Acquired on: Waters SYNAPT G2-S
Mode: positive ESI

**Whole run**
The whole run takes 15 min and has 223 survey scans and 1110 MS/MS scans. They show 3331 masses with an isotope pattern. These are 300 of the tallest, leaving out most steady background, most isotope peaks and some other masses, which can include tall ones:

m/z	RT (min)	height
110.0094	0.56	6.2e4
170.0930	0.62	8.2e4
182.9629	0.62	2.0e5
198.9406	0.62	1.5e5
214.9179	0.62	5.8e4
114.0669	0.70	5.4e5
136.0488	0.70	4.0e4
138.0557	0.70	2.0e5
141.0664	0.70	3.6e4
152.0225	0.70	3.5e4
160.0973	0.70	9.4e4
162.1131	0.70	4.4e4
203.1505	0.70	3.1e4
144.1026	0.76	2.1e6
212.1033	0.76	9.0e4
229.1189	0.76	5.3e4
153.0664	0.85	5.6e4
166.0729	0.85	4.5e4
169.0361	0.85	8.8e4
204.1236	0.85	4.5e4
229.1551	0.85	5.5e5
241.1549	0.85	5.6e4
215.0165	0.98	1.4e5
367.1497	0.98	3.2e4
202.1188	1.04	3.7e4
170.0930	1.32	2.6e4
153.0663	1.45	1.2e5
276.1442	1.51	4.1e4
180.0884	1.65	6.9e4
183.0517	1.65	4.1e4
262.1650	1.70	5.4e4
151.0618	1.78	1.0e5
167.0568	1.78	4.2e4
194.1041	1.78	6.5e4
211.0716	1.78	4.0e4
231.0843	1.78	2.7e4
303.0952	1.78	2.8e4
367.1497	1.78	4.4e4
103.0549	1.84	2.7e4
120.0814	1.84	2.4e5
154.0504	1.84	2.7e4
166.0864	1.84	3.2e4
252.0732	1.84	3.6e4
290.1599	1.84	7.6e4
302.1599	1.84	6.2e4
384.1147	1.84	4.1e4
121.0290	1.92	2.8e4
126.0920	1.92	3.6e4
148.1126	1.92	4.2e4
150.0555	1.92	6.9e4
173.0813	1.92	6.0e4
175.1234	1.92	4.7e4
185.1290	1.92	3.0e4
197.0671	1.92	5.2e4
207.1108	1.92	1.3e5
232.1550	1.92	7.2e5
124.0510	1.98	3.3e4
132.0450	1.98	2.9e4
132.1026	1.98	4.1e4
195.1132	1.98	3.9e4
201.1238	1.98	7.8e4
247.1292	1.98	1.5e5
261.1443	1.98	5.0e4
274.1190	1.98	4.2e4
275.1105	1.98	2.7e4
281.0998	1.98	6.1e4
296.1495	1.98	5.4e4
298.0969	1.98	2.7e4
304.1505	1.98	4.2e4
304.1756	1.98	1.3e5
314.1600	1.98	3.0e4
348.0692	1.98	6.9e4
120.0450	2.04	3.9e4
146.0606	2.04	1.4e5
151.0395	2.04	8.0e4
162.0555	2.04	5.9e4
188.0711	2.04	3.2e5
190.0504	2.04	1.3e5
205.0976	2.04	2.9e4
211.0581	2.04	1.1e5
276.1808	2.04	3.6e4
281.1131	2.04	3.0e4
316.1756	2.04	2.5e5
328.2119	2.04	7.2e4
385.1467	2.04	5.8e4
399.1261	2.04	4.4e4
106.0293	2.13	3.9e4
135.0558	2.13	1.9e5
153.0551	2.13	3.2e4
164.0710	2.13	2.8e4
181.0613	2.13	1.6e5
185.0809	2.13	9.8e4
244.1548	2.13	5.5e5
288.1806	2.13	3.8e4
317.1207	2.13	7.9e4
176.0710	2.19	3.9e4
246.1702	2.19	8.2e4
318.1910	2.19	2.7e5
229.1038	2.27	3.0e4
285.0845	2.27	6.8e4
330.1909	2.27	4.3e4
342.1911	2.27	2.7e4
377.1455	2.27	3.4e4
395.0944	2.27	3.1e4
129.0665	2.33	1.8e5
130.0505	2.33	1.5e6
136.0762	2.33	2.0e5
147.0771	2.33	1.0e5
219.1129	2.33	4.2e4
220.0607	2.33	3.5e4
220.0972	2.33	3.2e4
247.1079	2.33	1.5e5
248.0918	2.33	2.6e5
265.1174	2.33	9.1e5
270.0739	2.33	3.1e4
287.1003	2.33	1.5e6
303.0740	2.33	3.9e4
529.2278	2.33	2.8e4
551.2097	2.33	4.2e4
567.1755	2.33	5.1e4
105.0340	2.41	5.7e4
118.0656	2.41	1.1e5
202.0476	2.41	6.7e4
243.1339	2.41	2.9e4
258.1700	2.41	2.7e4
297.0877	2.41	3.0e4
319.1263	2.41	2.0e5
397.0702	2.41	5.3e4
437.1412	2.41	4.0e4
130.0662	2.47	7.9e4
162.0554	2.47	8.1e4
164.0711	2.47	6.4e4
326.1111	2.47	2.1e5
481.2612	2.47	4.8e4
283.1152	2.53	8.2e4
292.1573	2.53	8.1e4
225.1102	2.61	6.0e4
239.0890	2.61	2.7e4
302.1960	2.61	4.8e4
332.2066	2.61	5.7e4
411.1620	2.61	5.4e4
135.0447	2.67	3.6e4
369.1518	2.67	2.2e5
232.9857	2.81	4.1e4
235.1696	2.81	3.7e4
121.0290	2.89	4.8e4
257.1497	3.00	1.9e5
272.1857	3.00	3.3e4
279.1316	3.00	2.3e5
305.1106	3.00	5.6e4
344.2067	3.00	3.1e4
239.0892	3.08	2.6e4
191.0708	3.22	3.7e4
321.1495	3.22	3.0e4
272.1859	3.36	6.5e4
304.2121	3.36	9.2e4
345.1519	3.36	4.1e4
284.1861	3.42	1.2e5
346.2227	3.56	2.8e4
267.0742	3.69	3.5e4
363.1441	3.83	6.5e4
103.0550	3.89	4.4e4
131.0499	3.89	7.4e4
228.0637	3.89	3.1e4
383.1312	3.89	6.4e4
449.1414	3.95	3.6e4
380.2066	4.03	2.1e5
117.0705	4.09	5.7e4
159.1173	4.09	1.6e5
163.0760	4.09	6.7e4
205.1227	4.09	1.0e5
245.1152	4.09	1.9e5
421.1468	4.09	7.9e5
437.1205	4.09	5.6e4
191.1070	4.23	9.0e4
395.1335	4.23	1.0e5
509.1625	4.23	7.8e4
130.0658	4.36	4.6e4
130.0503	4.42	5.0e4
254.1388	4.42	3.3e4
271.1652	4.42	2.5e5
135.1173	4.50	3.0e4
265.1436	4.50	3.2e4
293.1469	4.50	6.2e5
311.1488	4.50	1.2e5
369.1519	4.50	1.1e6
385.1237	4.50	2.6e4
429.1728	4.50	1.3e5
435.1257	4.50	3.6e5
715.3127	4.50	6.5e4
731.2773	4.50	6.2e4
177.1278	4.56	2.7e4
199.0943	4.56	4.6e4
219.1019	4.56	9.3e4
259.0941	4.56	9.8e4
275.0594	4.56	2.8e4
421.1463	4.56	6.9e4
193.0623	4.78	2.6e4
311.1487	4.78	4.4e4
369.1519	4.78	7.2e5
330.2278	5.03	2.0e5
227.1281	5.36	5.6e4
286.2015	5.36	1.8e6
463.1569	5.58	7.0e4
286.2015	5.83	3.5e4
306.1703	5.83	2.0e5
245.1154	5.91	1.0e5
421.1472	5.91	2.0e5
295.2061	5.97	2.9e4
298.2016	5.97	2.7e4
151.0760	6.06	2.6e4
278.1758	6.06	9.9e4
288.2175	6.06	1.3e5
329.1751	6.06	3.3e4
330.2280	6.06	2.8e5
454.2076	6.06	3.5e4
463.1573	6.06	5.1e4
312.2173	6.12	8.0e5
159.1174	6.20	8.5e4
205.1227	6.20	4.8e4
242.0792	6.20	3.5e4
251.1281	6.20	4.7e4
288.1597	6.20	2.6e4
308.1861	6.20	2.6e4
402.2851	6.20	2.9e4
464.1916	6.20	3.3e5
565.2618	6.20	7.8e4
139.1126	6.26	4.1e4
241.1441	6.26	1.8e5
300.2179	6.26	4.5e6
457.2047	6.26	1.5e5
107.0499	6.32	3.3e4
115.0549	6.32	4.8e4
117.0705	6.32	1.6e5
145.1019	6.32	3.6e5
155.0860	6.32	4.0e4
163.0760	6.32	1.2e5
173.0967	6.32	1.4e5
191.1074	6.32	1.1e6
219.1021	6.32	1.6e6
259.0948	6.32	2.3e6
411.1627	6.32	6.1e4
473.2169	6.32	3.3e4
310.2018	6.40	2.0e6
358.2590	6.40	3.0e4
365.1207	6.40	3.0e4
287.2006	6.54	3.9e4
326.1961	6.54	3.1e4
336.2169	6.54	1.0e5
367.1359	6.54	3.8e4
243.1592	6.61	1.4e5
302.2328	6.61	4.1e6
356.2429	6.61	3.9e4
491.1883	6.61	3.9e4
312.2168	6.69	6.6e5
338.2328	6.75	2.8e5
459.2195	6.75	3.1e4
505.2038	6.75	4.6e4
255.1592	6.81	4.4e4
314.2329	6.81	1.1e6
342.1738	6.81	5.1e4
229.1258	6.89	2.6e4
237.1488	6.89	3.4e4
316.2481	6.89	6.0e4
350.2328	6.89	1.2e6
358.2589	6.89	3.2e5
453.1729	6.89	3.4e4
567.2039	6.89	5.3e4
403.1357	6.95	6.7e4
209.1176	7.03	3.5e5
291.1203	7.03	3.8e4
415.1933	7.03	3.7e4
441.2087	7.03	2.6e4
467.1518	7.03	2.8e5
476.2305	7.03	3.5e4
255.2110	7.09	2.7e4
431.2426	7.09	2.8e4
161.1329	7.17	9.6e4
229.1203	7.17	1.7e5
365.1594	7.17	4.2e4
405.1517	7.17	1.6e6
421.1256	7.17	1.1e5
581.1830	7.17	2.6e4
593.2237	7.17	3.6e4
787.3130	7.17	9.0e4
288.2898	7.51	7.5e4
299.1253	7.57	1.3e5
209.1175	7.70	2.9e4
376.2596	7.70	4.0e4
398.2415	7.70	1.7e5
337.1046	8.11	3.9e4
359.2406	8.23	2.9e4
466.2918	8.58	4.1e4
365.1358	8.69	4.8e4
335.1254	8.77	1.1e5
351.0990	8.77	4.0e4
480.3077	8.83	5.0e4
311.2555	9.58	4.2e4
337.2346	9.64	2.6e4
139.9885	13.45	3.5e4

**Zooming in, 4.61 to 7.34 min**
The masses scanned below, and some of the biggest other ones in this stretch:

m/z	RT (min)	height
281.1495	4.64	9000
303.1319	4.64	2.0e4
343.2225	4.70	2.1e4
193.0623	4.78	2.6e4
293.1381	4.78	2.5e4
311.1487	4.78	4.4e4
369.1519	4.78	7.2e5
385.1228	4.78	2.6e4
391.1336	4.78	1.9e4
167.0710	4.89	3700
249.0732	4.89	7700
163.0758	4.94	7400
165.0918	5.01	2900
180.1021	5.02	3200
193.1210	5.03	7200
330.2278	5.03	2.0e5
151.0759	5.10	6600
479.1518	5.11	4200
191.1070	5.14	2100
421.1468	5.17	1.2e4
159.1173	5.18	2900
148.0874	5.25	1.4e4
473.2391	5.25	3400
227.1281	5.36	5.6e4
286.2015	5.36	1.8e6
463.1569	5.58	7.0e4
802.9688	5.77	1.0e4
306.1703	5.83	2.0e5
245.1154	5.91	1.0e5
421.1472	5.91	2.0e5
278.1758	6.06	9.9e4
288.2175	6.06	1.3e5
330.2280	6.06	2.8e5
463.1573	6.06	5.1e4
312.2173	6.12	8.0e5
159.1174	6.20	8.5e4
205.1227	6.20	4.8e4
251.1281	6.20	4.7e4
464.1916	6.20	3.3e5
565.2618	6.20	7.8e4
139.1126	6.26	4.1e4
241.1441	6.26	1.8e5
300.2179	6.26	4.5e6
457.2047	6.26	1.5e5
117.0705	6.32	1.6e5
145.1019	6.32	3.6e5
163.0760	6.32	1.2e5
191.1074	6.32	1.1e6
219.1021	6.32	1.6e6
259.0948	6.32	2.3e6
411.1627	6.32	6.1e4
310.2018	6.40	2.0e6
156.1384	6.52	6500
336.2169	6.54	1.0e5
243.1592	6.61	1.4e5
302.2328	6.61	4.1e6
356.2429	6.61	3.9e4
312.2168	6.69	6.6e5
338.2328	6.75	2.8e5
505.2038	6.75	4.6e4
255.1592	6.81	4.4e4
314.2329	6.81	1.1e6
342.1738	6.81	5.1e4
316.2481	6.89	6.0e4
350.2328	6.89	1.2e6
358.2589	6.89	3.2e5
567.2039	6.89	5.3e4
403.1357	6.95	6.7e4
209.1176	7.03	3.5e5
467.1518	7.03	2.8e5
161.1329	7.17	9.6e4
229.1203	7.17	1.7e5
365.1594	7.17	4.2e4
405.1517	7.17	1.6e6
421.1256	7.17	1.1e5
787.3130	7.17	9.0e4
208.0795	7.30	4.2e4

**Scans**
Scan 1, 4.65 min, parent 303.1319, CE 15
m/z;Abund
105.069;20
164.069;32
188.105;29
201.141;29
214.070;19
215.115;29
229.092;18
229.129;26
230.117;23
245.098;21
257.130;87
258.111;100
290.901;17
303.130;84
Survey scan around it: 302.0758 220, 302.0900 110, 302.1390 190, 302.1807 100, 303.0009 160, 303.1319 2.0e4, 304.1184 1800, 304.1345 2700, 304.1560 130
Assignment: Ion formula C14H20N2NaO4+; adduct and structure open. This ion alone may not settle the call.

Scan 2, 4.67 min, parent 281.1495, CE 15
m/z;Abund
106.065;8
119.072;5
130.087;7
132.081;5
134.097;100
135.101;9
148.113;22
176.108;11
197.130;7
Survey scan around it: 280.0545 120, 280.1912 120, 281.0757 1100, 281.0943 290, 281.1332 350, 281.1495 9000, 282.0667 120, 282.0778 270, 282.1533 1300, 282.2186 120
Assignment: Ion C14H21N2O4+, likely [M+H]+ of C14H20N2O4; structure open. Class: Carboxylic acids and derivatives.
Peak formulas, by exact mass: 106.065: C7H8N+; 119.072: C5H11O3+; 130.087: C6H12NO2+; 132.081: C9H10N+; 134.097: C9H12N+; 148.113: C10H14N+; 176.108: C11H14NO+; 197.130: C10H17N2O2+ loss of C4H4O2
Chance of each structure for C14H20N2O4 [M+H]+: CC(=O)NC1C=CC(CCC(NC(C)=O)C(=O)O)C=C1: 0.11; CC(=O)NC(CCCCn1cccc1C(C)=O)C(=O)O (in silico): 0.05; something else: 0.84

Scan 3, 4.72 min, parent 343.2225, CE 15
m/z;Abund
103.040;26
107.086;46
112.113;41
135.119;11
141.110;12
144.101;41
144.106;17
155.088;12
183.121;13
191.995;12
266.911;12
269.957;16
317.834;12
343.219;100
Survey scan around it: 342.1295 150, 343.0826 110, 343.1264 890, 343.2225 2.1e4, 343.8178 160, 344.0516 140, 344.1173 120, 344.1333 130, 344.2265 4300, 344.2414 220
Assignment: By mass alone: 112.113 C7H14N+, 107.086 C8H11+, 103.040 C4H7O3+.

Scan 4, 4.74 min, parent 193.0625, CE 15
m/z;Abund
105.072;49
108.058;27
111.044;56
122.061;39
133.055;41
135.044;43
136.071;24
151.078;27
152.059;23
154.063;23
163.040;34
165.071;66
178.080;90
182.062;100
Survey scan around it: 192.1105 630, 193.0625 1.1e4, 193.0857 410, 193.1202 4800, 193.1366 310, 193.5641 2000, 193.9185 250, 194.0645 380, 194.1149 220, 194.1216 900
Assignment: Likely multiply charged ion. This ion alone may not settle the call.

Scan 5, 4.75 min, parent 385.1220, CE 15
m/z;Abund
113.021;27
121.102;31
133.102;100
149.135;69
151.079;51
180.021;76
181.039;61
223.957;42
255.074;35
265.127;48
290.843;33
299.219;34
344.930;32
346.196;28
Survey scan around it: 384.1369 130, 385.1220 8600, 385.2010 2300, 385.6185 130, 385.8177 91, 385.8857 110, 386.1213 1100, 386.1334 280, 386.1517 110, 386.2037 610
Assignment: Tentative composition C19H22NaO7+. This ion alone may not settle the call. Much of the strong signal is not assigned to this ion.

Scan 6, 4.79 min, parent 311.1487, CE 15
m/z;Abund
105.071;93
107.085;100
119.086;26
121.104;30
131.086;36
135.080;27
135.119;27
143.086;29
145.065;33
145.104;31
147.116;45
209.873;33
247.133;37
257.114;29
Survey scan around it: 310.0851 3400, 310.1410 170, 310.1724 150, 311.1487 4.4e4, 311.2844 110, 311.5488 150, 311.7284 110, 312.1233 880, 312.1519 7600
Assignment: Ion C16H23O6+, likely [M+H]+ of C16H22O6; structure open.
Peak formulas, by exact mass: 105.071: C8H9+; 107.085: C8H11+; 119.086: C9H11+; 131.086: C10H11+; 135.080: C9H11O+; 143.086: C11H11+; 145.065: C10H9O+; 147.116: C11H15+; 247.133: C15H19O3+ loss of CH2O2 + H2O

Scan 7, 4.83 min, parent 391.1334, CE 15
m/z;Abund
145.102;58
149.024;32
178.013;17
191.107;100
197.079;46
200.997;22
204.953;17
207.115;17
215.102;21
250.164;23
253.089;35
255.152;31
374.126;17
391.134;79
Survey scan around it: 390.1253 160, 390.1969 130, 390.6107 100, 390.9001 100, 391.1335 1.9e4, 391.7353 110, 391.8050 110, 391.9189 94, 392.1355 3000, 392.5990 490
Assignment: Mass differences fit C6H8O6 to 215.102. By mass alone: 145.102 C11H13+.

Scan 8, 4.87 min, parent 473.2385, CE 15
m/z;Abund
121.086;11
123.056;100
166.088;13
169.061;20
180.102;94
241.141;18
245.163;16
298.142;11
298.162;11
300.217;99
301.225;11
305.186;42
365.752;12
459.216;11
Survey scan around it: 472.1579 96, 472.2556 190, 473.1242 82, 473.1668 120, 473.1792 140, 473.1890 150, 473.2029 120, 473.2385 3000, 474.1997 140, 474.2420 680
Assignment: By mass alone: 121.086 C5H13O3+.

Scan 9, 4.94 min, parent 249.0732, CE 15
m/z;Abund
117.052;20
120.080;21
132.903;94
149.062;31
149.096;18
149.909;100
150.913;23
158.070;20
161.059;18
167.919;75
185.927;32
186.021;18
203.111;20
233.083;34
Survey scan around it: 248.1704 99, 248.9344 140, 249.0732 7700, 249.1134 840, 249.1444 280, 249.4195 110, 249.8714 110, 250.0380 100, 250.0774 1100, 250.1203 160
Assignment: Unassigned.

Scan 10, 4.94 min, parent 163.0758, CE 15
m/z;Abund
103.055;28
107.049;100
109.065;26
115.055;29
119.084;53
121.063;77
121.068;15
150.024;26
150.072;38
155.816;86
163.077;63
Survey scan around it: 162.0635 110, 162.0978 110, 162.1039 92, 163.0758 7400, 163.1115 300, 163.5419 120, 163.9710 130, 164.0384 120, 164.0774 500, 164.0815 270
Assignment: Mass differences fit C2H4O2 to 103.055. By mass alone: 115.055 C9H7+, 103.055 C8H7+.

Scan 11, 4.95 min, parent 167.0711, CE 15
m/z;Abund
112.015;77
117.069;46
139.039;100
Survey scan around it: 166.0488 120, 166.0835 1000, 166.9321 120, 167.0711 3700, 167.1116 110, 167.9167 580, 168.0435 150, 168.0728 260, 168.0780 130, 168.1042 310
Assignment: Ion C9H11O3+, likely [M+H]+ of C9H10O3; structure open. This scan alone may not settle the call.
Peak formulas, by exact mass: 139.039: C7H7O3+ loss of C2H4
Chance of each structure for C9H10O3 [M+H]+: 4-oxo-5,6,7,7a-tetrahydro-3aH-1-benzofuran-5-carbaldehyde, O=CC1CCC2OC=CC2C1=O: 0.06; (2-Methylphenoxy)acetic acid, Cc1ccccc1OCC(=O)O: 0.04; something else: 0.90

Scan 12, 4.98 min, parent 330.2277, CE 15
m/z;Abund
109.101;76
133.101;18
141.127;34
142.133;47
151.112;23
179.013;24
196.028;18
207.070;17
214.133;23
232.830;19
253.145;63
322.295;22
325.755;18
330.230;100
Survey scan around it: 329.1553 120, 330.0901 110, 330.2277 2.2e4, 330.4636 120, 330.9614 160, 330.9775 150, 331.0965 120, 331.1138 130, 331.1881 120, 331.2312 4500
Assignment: Tentative composition C17H32NO5+. This scan alone may not settle the call. Much of the strong signal is not assigned to this ion.

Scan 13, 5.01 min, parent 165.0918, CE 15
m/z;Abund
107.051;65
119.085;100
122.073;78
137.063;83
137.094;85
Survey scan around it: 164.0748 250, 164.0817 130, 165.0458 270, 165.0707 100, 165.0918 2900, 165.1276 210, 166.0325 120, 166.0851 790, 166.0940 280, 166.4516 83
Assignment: Ion C10H13O2+, likely [M+H]+ of C10H12O2; structure open.

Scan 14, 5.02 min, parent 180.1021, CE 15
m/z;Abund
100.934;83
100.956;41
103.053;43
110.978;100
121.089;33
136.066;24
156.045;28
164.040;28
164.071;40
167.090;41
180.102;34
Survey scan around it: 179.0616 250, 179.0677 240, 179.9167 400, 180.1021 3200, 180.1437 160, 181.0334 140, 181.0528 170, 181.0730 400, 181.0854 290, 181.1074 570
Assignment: Tentative composition C10H14NO2+. This scan alone may not settle the call. Much of the strong signal is not assigned to this ion.

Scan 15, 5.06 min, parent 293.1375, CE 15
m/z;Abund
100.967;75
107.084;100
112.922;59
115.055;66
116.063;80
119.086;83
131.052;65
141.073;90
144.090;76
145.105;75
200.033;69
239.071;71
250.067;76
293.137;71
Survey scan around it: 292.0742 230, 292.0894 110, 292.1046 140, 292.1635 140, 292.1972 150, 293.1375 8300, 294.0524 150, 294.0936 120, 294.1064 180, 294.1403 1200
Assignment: Tentative composition C16H21O5+. This scan alone may not settle the call. Much of the strong signal is not assigned to this ion.

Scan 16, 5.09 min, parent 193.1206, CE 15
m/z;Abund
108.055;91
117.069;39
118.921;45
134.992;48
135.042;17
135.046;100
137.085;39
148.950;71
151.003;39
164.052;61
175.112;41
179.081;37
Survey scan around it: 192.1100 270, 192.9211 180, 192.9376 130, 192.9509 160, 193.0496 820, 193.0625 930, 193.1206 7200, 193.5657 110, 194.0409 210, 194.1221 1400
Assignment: Tentative composition C12H17O2+. This spectrum alone may not be enough to confirm it. Much of the strong signal is not assigned to this ion.

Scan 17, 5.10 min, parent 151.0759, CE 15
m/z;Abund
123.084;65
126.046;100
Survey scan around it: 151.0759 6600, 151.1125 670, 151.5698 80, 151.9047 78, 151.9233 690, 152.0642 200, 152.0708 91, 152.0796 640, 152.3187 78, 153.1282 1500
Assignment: Ion formula C9H11O2+; adduct and structure open. This scan alone may not settle the call. Much of the strong signal is not assigned to this ion.

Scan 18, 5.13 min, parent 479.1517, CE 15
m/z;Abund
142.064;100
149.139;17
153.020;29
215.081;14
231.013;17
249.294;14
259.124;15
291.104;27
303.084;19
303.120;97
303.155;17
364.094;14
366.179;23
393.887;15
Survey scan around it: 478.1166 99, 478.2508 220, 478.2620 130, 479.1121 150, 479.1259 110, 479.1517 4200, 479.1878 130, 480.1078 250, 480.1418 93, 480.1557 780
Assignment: Mass differences fit C6H8O6 to 303.120. By mass alone: 149.139 C5H17N4O+.

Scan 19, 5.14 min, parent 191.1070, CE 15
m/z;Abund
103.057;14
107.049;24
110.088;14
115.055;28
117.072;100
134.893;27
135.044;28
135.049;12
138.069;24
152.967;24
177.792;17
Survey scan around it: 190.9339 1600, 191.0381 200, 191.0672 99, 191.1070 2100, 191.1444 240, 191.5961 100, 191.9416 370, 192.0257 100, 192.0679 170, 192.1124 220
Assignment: Tentative composition C12H15O2+. Much of the strong signal is not assigned to this ion. The spectrum may be mixed.

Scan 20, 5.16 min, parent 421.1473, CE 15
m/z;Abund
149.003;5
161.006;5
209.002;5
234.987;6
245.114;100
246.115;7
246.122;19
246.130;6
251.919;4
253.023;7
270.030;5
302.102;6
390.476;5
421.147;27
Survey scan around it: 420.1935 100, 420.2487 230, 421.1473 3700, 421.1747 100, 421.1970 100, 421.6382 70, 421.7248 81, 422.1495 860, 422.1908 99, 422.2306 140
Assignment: Ion C19H26NaO9+, likely [M+Na]+ of C19H26O9; structure open. This scan alone may not settle the call.
Peak formulas, by exact mass: 161.006: C3H6NaO6+; 245.114: C13H18NaO3+; 421.147: C19H26NaO9+ (precursor)

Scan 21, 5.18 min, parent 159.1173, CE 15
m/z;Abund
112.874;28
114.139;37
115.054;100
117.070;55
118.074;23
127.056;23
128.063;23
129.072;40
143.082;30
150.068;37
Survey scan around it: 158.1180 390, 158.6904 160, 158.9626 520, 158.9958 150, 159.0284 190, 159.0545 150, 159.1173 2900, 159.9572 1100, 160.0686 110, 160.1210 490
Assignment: Tentative composition C12H15+. This scan alone may not settle the call. Much of the strong signal is not assigned to this ion.

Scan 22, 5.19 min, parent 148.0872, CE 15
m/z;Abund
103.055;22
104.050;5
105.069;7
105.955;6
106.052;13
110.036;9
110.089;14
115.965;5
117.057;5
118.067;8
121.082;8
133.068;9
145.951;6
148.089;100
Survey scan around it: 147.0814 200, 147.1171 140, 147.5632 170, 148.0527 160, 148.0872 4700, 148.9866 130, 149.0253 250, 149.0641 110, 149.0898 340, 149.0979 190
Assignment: By mass alone: 104.050 C7H6N+, 103.055 C8H7+.

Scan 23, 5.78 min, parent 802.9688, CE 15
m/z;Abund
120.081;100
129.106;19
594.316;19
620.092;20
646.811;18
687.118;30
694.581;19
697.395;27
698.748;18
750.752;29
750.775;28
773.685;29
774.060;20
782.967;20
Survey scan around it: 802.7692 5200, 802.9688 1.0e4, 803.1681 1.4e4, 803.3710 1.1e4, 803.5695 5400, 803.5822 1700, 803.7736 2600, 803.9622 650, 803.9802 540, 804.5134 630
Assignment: By mass alone: 120.081 C8H10N+. Often a marker: 120.081 (phenylalanine immonium); isomers are possible. The spectrum may be mixed.

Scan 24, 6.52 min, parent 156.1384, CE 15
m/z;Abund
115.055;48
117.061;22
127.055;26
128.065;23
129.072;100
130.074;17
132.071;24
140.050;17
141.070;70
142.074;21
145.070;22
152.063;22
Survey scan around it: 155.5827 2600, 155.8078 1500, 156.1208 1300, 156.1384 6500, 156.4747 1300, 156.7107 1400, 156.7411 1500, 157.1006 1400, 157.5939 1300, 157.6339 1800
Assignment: Not annotated. The spectrum may be mixed.

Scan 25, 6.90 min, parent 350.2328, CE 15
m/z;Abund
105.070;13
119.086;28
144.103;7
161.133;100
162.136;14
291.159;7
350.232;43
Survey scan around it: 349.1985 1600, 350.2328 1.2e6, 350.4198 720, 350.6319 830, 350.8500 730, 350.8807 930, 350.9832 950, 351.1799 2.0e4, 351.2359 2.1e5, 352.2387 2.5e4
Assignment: Ion formula C20H32NO4+; adduct and structure open.
Peak formulas, by exact mass: 105.070: C8H9+; 119.086: C9H11+; 144.103: C7H14NO2+; 161.133: C12H17+; 291.159: C17H23O4+ loss of C3H9N; 350.232: C20H32NO4+ (precursor)

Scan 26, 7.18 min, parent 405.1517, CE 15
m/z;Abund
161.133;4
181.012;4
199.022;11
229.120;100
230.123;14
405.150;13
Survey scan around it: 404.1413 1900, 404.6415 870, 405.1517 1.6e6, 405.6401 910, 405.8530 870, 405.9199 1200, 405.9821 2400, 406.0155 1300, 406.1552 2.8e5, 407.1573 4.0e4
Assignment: Ion C19H26NaO8+, likely [M+Na]+ of C19H26O8; structure open. Class: Organooxygen compounds.
Peak formulas, by exact mass: 161.133: C12H17+; 199.022: C6H8NaO6+; 229.120: C13H18NaO2+; 405.150: C19H26NaO8+ (precursor)
Chance of each structure for C19H26O8 [M+Na]+: CC(C)Cc1ccc(C(C)C(=O)OC2OC(C(=O)O)C(O)C(O)C2O)cc1: 0.48; something else: 0.52

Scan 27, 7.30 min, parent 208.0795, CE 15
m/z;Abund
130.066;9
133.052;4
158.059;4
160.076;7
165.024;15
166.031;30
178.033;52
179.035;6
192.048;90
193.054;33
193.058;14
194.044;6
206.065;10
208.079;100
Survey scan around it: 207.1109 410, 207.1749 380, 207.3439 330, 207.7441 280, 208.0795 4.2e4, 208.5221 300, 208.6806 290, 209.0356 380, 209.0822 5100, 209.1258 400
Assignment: Ion C11H14NOS+, likely [M+H]+ of C11H13NOS; structure open.
Peak formulas, by exact mass: 130.066: C9H8N+ loss of C2H6OS; 158.059: C10H8NO+; 160.076: C10H10NO+ loss of CH4S; 166.031: C8H8NOS+ loss of C3H6; 178.033: C9H8NOS+ loss of C2H6; 192.048: C10H10NOS+ loss of CH4; 208.079: C11H14NOS+ (precursor)

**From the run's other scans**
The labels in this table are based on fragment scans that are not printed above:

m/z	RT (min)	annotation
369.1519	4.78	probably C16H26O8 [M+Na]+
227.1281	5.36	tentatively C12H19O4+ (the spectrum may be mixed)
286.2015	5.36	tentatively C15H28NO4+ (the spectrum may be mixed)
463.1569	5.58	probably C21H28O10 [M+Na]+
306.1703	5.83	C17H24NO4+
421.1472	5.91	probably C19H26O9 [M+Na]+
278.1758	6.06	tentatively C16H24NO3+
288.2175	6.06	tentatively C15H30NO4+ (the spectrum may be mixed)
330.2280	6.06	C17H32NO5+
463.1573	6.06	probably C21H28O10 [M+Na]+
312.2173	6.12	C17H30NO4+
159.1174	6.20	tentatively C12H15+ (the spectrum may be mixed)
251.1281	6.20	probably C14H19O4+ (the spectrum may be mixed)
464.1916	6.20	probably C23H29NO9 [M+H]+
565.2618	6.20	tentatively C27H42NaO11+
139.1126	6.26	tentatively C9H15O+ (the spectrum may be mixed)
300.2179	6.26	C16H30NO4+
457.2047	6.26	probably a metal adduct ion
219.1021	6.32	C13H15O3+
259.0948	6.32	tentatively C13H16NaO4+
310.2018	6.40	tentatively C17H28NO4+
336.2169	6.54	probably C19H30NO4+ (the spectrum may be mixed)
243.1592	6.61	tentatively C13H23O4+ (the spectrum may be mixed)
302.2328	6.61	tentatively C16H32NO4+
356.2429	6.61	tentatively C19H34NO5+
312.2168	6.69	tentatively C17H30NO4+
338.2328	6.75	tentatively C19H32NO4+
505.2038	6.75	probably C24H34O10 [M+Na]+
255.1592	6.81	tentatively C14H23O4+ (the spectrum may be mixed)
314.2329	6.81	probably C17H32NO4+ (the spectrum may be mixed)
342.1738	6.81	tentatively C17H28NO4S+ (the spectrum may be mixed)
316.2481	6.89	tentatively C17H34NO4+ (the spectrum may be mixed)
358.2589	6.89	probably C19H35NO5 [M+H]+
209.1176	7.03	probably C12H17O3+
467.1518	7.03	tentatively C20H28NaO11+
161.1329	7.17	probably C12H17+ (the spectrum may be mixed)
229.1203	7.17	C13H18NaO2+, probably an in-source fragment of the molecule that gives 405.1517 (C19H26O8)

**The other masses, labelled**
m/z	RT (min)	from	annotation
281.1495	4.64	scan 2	probably C14H20N2O4 [M+H]+
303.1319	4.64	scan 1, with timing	probably [M+Na]+ of the molecule that gives 281.1495 (C14H20N2O4)
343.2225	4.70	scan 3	no label
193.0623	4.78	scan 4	probably a multiply charged ion
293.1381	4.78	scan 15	tentatively C16H21O5+ (the spectrum may be mixed)
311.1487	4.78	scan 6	probably C16H22O6 [M+H]+
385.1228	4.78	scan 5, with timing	tentatively C19H22NaO7+ (the spectrum may be mixed), though it may just be [M+K]+ of the molecule that gives 369.1519 (C16H26O8)
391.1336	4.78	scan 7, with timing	probably [M+2Na-H]+ of the molecule that gives 369.1519 (C16H26O8)
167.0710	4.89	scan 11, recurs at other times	probably C9H10O3 [M+H]+ (perhaps background, or a peak's tail)
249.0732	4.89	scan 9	no label
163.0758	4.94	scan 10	no label
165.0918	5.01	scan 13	probably C10H12O2 [M+H]+
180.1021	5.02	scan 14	tentatively C10H14NO2+ (the spectrum may be mixed)
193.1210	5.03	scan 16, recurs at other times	tentatively C12H17O2+ (the spectrum may be mixed) (perhaps background, or a peak's tail)
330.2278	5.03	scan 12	tentatively C17H32NO5+ (the spectrum may be mixed)
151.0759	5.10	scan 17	probably C9H11O2+ (the spectrum may be mixed)
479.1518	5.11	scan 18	no label
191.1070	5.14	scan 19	tentatively C12H15O2+ (the spectrum may be mixed)
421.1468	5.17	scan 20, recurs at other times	probably C19H26O9 [M+Na]+ (perhaps background, or a peak's tail)
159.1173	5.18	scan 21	tentatively C12H15+ (the spectrum may be mixed)
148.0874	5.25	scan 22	no label
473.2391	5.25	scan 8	no label
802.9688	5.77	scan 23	no label
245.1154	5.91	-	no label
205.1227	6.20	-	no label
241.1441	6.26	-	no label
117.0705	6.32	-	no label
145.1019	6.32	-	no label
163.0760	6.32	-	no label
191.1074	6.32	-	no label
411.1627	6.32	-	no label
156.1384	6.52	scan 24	no label
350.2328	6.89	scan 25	C20H32NO4+
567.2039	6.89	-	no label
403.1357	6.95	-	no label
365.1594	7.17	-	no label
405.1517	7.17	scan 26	probably C19H26O8 [M+Na]+
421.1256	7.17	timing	probably [M+K]+ of the molecule that gives 405.1517 (C19H26O8)
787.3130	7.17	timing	probably [2M+Na]+ of the molecule that gives 405.1517 (C19H26O8)
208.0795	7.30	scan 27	probably C11H13NOS [M+H]+

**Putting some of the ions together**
- At 4.64 min, 2 masses probably come from one molecule, C14H20N2O4: 281.1495 [M+H]+ and 303.1319 [M+Na]+.
- At 4.78 min, 2 masses probably come from one molecule, C16H26O8: 369.1519 [M+Na]+ and 391.1336 [M+2Na-H]+.
- At 7.17 min, 4 masses probably come from one molecule, C19H26O8: 405.1517 [M+Na]+, 421.1256 [M+K]+, 787.3130 [2M+Na]+ and 229.1203 fragment.